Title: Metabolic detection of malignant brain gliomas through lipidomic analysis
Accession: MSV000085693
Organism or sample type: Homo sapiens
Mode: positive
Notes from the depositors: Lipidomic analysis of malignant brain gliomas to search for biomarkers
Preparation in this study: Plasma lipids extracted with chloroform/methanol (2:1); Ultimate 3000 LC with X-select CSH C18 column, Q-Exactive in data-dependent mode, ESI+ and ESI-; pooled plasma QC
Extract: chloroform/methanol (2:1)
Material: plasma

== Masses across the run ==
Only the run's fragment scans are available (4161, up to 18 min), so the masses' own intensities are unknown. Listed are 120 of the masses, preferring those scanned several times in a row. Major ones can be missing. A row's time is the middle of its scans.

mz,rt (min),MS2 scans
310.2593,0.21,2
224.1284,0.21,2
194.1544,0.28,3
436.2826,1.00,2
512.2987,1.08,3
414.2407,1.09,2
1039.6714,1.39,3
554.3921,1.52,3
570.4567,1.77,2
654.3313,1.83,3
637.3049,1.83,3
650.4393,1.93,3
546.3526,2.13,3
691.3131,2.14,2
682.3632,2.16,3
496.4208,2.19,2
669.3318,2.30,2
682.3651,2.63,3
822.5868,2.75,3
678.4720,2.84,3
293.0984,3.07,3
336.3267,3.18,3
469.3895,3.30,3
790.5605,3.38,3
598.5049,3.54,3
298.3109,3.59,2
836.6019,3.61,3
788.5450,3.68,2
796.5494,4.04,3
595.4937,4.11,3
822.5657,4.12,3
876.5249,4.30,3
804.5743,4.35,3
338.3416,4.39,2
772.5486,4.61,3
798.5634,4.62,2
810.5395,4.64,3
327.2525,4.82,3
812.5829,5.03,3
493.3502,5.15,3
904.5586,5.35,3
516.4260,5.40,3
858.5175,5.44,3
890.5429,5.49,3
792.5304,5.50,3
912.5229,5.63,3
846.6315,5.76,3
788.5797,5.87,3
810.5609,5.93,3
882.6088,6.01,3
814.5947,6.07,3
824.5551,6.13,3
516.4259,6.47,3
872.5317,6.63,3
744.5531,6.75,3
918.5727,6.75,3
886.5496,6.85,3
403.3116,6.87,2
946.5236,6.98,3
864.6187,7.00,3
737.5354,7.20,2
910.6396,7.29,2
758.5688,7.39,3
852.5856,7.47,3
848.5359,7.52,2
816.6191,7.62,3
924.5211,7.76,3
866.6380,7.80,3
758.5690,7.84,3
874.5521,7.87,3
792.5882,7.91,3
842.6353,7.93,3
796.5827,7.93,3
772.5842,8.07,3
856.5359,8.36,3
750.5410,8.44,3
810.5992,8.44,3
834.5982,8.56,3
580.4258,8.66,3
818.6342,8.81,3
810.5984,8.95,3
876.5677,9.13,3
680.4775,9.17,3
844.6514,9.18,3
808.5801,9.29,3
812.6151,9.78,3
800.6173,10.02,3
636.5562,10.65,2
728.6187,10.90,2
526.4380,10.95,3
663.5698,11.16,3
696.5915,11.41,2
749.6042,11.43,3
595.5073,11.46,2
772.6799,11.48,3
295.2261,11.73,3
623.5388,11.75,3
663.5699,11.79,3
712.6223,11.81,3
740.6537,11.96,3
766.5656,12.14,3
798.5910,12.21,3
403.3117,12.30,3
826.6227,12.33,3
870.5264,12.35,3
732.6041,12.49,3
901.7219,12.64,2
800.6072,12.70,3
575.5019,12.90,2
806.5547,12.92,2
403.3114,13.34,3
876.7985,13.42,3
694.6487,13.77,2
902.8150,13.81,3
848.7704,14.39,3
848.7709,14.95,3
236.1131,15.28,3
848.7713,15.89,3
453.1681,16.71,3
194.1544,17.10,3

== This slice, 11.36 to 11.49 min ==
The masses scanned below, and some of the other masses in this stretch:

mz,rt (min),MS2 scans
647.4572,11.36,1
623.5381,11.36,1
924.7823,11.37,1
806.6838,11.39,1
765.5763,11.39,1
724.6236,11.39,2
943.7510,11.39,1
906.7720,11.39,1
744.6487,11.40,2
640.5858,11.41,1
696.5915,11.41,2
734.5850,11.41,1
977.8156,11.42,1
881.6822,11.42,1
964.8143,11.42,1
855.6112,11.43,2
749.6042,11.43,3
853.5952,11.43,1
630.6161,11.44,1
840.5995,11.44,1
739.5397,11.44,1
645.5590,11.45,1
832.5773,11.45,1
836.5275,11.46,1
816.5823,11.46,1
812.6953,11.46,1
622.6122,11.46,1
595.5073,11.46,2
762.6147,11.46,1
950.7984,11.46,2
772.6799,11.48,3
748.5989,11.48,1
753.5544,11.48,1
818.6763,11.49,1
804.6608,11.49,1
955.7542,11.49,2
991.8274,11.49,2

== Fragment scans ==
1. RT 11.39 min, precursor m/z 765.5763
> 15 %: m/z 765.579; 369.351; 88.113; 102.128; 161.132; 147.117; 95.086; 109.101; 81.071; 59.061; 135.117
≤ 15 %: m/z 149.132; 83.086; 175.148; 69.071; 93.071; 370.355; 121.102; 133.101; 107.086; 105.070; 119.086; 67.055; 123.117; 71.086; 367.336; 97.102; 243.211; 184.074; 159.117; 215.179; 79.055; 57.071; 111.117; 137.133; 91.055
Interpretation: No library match. No confident formula. Fragments with one fitting formula: 135.117 C10H15+, 133.101 C10H13+, 123.117 C9H15+, 121.102 C9H13+, 119.086 C9H11+, 111.117 C8H15+, 109.101 C8H13+, 107.086 C8H11+, 105.070 C8H9+, 102.128 C6H16N+, 97.102 C7H13+, 95.086 C7H11+, 93.071 C7H9+, 88.113 C5H14N+, 83.086 C6H11+, 81.071 C6H9+, 79.055 C6H7+, 71.086 C5H11+, 69.071 C5H9+, 67.055 C5H7+, 59.061 C2H7N2+, 57.071 C4H9+.

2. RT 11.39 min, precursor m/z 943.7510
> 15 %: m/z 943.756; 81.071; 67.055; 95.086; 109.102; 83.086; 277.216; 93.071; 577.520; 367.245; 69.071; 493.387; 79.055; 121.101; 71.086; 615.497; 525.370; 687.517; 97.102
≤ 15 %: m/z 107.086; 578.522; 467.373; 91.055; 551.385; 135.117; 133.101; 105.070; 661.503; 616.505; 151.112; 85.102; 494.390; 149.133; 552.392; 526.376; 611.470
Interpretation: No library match. No confident formula. Fragments with one fitting formula: 149.133 C11H17+, 135.117 C10H15+, 121.101 C9H13+, 109.102 C8H13+, 107.086 C8H11+, 105.070 C8H9+, 97.102 C7H13+, 95.086 C7H11+, 93.071 C7H9+, 91.055 C7H7+, 85.102 C6H13+, 83.086 C6H11+, 81.071 C6H9+, 79.055 C6H7+, 71.086 C5H11+, 69.071 C5H9+, 67.055 C5H7+. Often a marker: 91.055 (benzyl or tropylium); isomers are possible.

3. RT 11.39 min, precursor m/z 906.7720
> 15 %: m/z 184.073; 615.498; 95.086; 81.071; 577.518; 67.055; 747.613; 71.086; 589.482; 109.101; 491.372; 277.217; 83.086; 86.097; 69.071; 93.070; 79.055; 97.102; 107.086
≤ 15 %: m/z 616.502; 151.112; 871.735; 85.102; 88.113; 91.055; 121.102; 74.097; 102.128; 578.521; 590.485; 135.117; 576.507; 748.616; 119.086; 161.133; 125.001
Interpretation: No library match. No confident formula. Neutral losses: H2O + NH3 to 871.735. Fragments with one fitting formula: 161.133 C12H17+, 135.117 C10H15+, 121.102 C9H13+, 119.086 C9H11+, 109.101 C8H13+, 107.086 C8H11+, 102.128 C6H16N+, 97.102 C7H13+, 95.086 C7H11+, 93.070 C7H9+, 91.055 C7H7+, 88.113 C5H14N+, 86.097 C5H12N+, 85.102 C6H13+, 83.086 C6H11+, 81.071 C6H9+, 79.055 C6H7+, 74.097 C4H12N+, 71.086 C5H11+, 69.071 C5H9+, 67.055 C5H7+.

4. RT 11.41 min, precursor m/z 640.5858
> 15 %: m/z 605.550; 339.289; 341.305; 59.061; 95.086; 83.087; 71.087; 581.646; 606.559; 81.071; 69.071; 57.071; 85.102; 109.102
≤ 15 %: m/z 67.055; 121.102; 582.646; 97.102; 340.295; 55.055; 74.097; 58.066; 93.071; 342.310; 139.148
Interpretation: [M+NH4]+ of DG 18:0_18:1, C39H74O5 (rule-based lipid annotation).
Peak assignments: 605.550 C39H73O4+; 341.305 C21H41O3+; 339.289 C21H39O3+; 139.148 C10H19+; 121.102 C9H13+; 109.102 C8H13+; 97.102 C7H13+; 95.086 C7H11+; 93.071 C7H9+; 85.102 C6H13+; 83.087 C6H11+; 81.071 C6H9+; 74.097 C4H12N+; 71.087 C5H11+; 69.071 C5H9+; 67.055 C5H7+; 58.066 C3H8N+; 57.071 C4H9+; 55.055 C4H7+

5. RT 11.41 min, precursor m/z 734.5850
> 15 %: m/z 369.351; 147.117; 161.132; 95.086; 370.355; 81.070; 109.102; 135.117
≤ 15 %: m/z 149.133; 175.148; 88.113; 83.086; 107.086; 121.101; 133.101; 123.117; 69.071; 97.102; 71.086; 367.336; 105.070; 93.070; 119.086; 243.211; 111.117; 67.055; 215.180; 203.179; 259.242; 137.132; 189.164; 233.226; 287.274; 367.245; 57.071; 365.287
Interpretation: Best ion formula, uncertain: C42H81NNaO7+. This ion alone may not settle the call.
Peak assignments: 175.148 C13H19+; 161.132 C12H17+; 149.133 C11H17+; 147.117 C11H15+; 135.117 C10H15+; 133.101 C10H13+; 123.117 C9H15+; 121.101 C9H13+; 119.086 C9H11+; 111.117 C8H15+; 109.102 C8H13+; 107.086 C8H11+; 105.070 C8H9+; 97.102 C7H13+; 95.086 C7H11+; 93.070 C7H9+; 88.113 C5H14N+; 83.086 C6H11+; 81.070 C6H9+; 71.086 C5H11+; 69.071 C5H9+; 67.055 C5H7+

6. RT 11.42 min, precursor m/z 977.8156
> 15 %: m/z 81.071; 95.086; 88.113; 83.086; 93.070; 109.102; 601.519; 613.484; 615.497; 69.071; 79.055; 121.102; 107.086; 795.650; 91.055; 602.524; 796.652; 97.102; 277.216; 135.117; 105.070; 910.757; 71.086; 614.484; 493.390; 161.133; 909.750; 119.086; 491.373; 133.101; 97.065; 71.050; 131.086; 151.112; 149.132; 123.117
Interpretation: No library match. No confident formula. Fragments with one fitting formula: 161.133 C12H17+, 135.117 C10H15+, 133.101 C10H13+, 131.086 C10H11+, 123.117 C9H15+, 121.102 C9H13+, 119.086 C9H11+, 109.102 C8H13+, 107.086 C8H11+, 105.070 C8H9+, 97.102 C7H13+, 95.086 C7H11+, 93.070 C7H9+, 91.055 C7H7+, 88.113 C5H14N+, 83.086 C6H11+, 81.071 C6H9+, 79.055 C6H7+, 71.086 C5H11+, 71.050 C4H7O+, 69.071 C5H9+. Often a marker: 91.055 (benzyl or tropylium); isomers are possible.

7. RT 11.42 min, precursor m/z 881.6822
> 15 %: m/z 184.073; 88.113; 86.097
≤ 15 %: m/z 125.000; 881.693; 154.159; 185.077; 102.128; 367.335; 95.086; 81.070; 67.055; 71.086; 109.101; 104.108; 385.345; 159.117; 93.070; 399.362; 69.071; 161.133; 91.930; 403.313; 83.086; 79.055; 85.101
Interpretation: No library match. No confident formula. Fragments with one fitting formula: 88.113 C5H14N+, 86.097 C5H12N+.

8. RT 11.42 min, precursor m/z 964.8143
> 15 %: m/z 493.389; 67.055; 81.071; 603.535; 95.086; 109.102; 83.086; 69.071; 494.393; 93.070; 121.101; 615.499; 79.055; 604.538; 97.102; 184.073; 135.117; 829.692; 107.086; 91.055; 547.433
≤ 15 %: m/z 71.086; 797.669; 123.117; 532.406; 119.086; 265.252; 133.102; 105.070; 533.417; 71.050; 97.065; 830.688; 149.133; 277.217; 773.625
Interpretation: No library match. No confident formula. Fragments with one fitting formula: 149.133 C11H17+, 135.117 C10H15+, 133.102 C10H13+, 123.117 C9H15+, 121.101 C9H13+, 119.086 C9H11+, 109.102 C8H13+, 107.086 C8H11+, 105.070 C8H9+, 97.102 C7H13+, 95.086 C7H11+, 93.070 C7H9+, 91.055 C7H7+, 83.086 C6H11+, 81.071 C6H9+, 79.055 C6H7+, 71.086 C5H11+, 69.071 C5H9+, 67.055 C5H7+. Often a marker: 91.055 (benzyl or tropylium); isomers are possible.

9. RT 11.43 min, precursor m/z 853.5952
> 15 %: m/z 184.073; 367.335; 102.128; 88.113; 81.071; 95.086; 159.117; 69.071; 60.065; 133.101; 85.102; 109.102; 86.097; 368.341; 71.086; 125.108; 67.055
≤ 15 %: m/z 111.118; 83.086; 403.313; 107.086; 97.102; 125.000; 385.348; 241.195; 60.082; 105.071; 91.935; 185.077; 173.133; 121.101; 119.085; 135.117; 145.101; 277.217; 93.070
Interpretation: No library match. No confident formula. Fragments with one fitting formula: 145.101 C11H13+, 135.117 C10H15+, 133.101 C10H13+, 125.108 C7H13N2+, 121.101 C9H13+, 119.085 C9H11+, 111.118 C8H15+, 109.102 C8H13+, 107.086 C8H11+, 105.071 C8H9+, 102.128 C6H16N+, 97.102 C7H13+, 95.086 C7H11+, 93.070 C7H9+, 88.113 C5H14N+, 86.097 C5H12N+, 85.102 C6H13+, 83.086 C6H11+, 81.071 C6H9+, 71.086 C5H11+, 69.071 C5H9+, 67.055 C5H7+, 60.082 C3H10N+.

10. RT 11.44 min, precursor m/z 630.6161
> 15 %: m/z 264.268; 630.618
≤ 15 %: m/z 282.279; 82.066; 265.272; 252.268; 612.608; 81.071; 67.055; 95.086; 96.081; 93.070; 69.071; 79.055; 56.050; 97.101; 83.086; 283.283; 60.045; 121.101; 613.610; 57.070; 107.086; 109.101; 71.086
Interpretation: The ion is C42H80NO2+. Class: Sphingolipids.
Peak assignments: 630.618 precursor; 612.608 C42H78NO+; 282.279 C18H36NO+; 264.268 C18H34N+; 252.268 C17H34N+; 82.066 C5H8N+

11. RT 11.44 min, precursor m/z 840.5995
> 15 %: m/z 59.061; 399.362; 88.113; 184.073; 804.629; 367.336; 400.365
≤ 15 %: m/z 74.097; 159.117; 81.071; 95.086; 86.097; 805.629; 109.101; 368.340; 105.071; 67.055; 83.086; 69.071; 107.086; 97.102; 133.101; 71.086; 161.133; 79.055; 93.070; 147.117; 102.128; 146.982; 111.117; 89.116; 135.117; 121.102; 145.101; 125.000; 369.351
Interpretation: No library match. No confident formula. Neutral losses: HCl to 804.629. Fragments with one fitting formula: 159.117 C12H15+, 109.101 C8H13+, 105.071 C8H9+, 95.086 C7H11+, 88.113 C5H14N+, 86.097 C5H12N+, 81.071 C6H9+, 74.097 C4H12N+, 67.055 C5H7+, 59.061 C2H7N2+.

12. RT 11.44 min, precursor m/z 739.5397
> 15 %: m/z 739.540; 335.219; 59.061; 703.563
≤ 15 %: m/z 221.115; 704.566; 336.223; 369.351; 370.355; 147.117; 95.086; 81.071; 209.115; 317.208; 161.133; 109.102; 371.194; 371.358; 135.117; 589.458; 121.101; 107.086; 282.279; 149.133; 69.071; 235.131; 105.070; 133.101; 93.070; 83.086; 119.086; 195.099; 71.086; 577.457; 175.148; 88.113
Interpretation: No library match. No confident formula. Neutral losses: HCl to 703.563. Fragments with one fitting formula: 135.117 C10H15+, 109.102 C8H13+, 95.086 C7H11+, 81.071 C6H9+, 59.061 C2H7N2+.

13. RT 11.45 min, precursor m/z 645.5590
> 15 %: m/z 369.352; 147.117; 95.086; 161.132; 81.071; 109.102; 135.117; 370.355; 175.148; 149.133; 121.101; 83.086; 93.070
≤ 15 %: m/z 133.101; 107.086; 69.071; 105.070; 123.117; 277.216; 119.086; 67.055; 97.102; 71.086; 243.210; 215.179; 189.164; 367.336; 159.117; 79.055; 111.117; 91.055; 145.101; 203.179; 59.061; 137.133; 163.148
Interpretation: Likely the lipid CE 18:4 (C45H72O2, [M+H]+).
Peak assignments: 369.352 C27H45+; 367.336 C27H43+; 277.216 C18H29O2+; 243.210 C18H27+; 215.179 C16H23+; 203.179 C15H23+; 189.164 C14H21+; 175.148 C13H19+; 163.148 C12H19+; 161.132 C12H17+; 159.117 C12H15+; 149.133 C11H17+; 147.117 C11H15+; 145.101 C11H13+; 137.133 C10H17+; 135.117 C10H15+; 133.101 C10H13+; 123.117 C9H15+; 121.101 C9H13+; 119.086 C9H11+; 111.117 C8H15+; 109.102 C8H13+; 107.086 C8H11+; 105.070 C8H9+; 97.102 C7H13+; 95.086 C7H11+; 93.070 C7H9+; 91.055 C7H7+; 83.086 C6H11+; 81.071 C6H9+; 79.055 C6H7+; 71.086 C5H11+; 69.071 C5H9+; 67.055 C5H7+

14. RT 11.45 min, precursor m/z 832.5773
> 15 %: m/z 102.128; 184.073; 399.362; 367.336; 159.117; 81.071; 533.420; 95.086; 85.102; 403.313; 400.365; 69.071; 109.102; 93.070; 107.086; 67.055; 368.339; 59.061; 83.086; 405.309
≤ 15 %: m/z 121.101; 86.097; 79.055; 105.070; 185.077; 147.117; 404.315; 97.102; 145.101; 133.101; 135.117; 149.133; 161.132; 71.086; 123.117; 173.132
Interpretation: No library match. No confident formula. Fragments with one fitting formula: 147.117 C11H15+, 123.117 C9H15+, 121.101 C9H13+, 109.102 C8H13+, 107.086 C8H11+, 105.070 C8H9+, 102.128 C6H16N+, 97.102 C7H13+, 95.086 C7H11+, 93.070 C7H9+, 86.097 C5H12N+, 85.102 C6H13+, 83.086 C6H11+, 81.071 C6H9+, 79.055 C6H7+, 71.086 C5H11+, 69.071 C5H9+, 67.055 C5H7+, 59.061 C2H7N2+.

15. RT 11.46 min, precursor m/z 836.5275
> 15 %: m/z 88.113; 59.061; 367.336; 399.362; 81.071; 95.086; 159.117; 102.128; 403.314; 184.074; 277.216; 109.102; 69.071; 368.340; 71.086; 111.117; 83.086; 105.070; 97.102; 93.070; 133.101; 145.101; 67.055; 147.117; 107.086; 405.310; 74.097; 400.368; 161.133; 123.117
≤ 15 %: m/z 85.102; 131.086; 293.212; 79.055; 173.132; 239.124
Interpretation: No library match. No confident formula. Fragments with one fitting formula: 161.133 C12H17+, 147.117 C11H15+, 131.086 C10H11+, 123.117 C9H15+, 111.117 C8H15+, 109.102 C8H13+, 107.086 C8H11+, 105.070 C8H9+, 102.128 C6H16N+, 97.102 C7H13+, 95.086 C7H11+, 93.070 C7H9+, 88.113 C5H14N+, 85.102 C6H13+, 83.086 C6H11+, 81.071 C6H9+, 79.055 C6H7+, 74.097 C4H12N+, 71.086 C5H11+, 69.071 C5H9+, 67.055 C5H7+, 59.061 C2H7N2+.

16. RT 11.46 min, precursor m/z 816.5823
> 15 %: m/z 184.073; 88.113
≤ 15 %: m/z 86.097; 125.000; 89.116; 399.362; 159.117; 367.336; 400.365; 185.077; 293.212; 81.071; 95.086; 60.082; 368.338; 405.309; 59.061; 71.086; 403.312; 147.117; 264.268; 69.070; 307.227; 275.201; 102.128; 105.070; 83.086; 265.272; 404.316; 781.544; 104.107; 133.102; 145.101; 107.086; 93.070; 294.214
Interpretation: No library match. No confident formula. Fragments with one fitting formula: 159.117 C12H15+, 88.113 C5H14N+, 86.097 C5H12N+.

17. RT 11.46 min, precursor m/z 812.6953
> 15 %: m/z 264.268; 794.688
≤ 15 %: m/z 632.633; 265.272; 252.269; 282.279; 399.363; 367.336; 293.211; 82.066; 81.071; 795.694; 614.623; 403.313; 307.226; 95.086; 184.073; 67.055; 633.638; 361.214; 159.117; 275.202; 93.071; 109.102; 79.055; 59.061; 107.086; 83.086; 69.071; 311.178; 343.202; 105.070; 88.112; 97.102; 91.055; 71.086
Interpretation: Level 3: HexCer 18:1;O2/24:0 | C48H93NO8 | [M+H]+.
Peak assignments: 794.688 C48H92NO7+; 632.633 C42H82NO2+; 614.623 C42H80NO+; 399.363 C28H47O+; 367.336 C27H43+; 307.226 C19H31O3+; 293.211 C18H29O3+; 282.279 C18H36NO+; 264.268 C18H34N+; 252.269 C17H34N+; 95.086 C7H11+; 82.066 C5H8N+; 81.071 C6H9+

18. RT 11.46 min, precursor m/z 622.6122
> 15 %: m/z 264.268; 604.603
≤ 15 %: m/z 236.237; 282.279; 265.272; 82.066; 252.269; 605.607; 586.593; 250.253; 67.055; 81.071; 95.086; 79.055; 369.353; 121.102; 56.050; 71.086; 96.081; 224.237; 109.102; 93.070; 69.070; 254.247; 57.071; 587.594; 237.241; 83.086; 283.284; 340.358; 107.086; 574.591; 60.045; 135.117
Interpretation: The fragments point to ceramide: Cer 18:1;O2/22:0, C40H79NO3, [M+H]+. Double-bond positions are not determined.
Peak assignments: 604.603 C40H78NO2+; 586.593 C40H76NO+; 282.279 C18H36NO+; 264.268 C18H34N+; 252.269 C17H34N+; 236.237 C16H30N+; 82.066 C5H8N+

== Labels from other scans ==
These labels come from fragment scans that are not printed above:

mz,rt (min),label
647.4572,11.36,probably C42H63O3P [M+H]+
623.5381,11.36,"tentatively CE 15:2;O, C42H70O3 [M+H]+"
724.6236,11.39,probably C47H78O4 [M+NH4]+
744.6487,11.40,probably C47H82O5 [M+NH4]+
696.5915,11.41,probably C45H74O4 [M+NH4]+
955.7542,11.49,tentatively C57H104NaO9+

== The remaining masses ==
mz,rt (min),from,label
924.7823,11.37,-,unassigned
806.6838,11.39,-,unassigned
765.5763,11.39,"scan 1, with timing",probably [M+K]+ of the molecule that gives 744.6487 (C47H82O5)
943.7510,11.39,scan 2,unassigned
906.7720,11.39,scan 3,unassigned
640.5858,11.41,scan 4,"DG 18:0_18:1, C39H74O5 [M+NH4]+"
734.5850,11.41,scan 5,tentatively C42H81NNaO7+
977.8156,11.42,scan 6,unassigned
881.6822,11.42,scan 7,unassigned
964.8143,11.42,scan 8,unassigned
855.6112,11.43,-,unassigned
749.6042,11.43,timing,probably [M+Na]+ of the molecule that gives 744.6487 (C47H82O5)
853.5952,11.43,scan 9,unassigned
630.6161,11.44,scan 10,C42H80NO2+
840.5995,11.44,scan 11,unassigned
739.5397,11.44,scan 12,unassigned
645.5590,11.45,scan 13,"likely CE 18:4, C45H72O2 [M+H]+"
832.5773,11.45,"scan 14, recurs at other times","unassigned (perhaps background, or a peak's tail)"
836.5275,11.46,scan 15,unassigned
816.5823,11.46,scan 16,unassigned
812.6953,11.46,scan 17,"HexCer 18:1;O2/24:0, C48H93NO8 [M+H]+"
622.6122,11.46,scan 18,"Cer 18:1;O2/22:0, C40H79NO3 [M+H]+"
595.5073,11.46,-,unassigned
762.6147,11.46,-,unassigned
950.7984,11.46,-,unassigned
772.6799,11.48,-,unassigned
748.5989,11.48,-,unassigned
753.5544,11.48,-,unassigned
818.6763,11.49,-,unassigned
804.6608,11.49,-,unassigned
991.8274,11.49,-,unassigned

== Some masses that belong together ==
- At 11.40 min, 3 masses probably come from one molecule, C47H82O5: 744.6487 [M+NH4]+, 749.6042 [M+Na]+ and 765.5763 [M+K]+.